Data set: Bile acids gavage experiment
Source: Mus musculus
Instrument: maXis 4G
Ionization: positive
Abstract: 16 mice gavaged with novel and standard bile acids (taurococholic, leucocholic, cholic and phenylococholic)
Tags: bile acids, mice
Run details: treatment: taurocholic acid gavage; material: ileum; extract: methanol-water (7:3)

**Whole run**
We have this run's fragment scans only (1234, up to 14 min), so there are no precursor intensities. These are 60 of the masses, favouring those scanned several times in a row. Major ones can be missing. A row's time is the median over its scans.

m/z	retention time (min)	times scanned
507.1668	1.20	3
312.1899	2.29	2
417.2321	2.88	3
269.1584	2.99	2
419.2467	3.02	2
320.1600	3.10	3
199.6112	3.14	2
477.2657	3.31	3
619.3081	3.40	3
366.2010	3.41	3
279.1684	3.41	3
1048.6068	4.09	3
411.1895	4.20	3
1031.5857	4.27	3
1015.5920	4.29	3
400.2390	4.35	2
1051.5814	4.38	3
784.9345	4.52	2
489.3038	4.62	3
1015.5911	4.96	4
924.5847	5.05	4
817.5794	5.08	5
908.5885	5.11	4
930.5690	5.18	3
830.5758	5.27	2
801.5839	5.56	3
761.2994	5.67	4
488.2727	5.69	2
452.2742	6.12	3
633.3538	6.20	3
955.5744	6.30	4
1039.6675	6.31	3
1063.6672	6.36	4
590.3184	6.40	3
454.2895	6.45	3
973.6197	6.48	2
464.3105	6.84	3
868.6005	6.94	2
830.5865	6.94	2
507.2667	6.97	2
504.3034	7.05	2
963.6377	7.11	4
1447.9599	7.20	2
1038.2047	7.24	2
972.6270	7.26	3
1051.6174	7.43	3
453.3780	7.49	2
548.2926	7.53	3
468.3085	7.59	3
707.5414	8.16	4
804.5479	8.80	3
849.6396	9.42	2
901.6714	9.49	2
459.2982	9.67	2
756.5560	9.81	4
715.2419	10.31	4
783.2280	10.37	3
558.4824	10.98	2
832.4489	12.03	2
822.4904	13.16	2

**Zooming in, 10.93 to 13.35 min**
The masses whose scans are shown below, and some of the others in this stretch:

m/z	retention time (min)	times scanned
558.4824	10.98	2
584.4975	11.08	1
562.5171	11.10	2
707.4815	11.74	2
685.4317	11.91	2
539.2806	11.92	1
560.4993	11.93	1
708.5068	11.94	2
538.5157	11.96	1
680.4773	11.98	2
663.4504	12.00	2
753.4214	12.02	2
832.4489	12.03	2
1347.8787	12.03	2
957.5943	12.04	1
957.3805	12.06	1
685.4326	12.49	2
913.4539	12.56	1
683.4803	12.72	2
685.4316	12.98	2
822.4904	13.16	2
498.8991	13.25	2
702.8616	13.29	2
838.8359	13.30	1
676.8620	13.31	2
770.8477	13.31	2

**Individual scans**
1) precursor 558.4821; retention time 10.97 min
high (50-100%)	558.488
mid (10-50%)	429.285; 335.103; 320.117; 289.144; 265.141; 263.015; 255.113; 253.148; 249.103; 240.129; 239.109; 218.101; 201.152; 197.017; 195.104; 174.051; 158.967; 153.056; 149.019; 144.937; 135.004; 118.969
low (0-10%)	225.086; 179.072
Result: Best ion formula, uncertain: C34H65NNaO3+. This ion alone may not settle the call.

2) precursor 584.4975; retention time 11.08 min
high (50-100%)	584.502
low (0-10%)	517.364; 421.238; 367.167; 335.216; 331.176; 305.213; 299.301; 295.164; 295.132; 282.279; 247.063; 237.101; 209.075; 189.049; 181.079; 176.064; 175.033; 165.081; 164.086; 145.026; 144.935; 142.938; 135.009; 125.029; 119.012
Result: Ion formula C36H67NNaO3+; adduct and structure open. This ion alone may not settle the call.

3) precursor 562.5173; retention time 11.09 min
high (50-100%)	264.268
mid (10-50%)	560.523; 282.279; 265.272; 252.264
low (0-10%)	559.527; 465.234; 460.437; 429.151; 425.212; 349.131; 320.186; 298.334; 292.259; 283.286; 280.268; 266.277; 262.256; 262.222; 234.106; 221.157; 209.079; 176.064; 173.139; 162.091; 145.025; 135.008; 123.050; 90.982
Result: The fragments point to ceramide: Cer 18:1;O2/18:2, C36H67NO3, [M+H]+.

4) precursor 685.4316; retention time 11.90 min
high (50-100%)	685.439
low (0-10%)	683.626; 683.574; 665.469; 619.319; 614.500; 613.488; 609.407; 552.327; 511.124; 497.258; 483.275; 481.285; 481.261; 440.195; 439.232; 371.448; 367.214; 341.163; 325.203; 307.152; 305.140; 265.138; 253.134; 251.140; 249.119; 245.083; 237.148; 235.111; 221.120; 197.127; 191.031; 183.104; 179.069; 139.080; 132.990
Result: Best ion formula, uncertain: C42H63NaO4P+. This ion alone may not settle the call.

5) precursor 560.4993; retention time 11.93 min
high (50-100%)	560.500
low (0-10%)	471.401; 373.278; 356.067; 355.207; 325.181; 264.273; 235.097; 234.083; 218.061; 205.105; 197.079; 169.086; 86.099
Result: Ion formula C34H67NNaO3+; adduct and structure open. This ion alone may not settle the call.

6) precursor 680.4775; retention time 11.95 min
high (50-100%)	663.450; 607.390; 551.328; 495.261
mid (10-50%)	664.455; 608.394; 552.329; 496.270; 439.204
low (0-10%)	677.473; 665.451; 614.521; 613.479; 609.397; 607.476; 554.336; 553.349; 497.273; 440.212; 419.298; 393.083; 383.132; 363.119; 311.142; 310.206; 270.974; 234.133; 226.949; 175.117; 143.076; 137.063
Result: Best ion formula, uncertain: C42H67NO4P+. A better scan would help confirm this.

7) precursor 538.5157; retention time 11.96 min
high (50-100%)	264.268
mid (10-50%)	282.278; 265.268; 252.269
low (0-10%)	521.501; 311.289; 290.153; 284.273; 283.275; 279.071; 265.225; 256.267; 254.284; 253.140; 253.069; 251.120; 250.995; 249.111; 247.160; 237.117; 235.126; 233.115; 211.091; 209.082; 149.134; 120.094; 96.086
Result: Tentatively the lipid Cer 34:1;O2 (C34H67NO3, [M+H]+). A better scan would help confirm this.
Fragment ions:
264.268 C18H34N+
252.269 C17H34N+

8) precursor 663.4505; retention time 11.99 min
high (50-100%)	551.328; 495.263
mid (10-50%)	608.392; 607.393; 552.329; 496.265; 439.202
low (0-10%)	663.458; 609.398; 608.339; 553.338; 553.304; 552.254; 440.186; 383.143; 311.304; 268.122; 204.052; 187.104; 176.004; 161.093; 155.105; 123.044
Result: Ion formula C42H64O4P+; adduct and structure open. A better scan would help confirm this.

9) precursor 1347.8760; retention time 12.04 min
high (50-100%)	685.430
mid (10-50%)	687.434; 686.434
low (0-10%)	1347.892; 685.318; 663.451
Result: Best ion formula, uncertain: C84H126NaO8P2+. This ion alone may not settle the call. Some main peaks are unassigned, so the spectrum may be mixed.

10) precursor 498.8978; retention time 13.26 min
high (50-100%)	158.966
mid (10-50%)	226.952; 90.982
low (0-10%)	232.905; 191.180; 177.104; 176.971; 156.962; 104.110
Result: Likely salt cluster ion.

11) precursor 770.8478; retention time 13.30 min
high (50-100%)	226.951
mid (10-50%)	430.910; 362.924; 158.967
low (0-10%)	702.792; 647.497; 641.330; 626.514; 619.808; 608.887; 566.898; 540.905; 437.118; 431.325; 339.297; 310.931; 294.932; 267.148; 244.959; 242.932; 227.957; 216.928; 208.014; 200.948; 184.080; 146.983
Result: Likely salt cluster ion. A better scan would help confirm this.

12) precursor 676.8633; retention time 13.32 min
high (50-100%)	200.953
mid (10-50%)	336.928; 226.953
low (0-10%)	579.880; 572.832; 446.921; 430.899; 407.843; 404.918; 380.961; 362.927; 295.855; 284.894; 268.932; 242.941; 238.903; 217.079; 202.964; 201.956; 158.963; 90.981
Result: Likely inorganic or metal-containing ion.

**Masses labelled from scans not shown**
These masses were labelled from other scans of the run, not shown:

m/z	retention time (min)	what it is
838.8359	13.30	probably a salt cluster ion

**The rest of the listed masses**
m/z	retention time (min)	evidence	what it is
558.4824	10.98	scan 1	tentatively C34H65NNaO3+
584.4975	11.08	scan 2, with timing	probably [M+Na]+ of the molecule that gives 562.5171 (Cer 18:1;O2/18:2)
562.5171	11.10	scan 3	Cer 18:1;O2/18:2, C36H67NO3 [M+H]+
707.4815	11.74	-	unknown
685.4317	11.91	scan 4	tentatively C42H63NaO4P+
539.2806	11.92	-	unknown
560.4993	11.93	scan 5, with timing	probably [M+Na]+ of the molecule that gives 538.5157 (tentatively Cer 34:1;O2)
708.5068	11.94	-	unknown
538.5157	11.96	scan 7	tentatively Cer 34:1;O2, C34H67NO3 [M+H]+
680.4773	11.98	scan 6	tentatively C42H67NO4P+
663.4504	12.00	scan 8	probably C42H64O4P+
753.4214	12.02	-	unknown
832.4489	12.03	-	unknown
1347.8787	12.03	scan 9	tentatively C84H126NaO8P2+ (the spectrum may be mixed)
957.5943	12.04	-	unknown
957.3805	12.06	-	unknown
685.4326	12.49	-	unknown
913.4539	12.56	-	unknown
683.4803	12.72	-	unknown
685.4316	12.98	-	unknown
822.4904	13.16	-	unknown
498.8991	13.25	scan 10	probably a salt cluster ion
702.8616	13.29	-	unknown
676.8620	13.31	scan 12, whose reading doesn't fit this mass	unknown
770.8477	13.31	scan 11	probably a salt cluster ion

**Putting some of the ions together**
- At 11.10 min, 2 masses probably come from one molecule, Cer 18:1;O2/18:2 (C36H67NO3): 562.5171 [M+H]+ and 584.4975 [M+Na]+.
- At 11.96 min, 2 masses probably come from one molecule, tentatively Cer 34:1;O2 (C34H67NO3): 538.5157 [M+H]+ and 560.4993 [M+Na]+.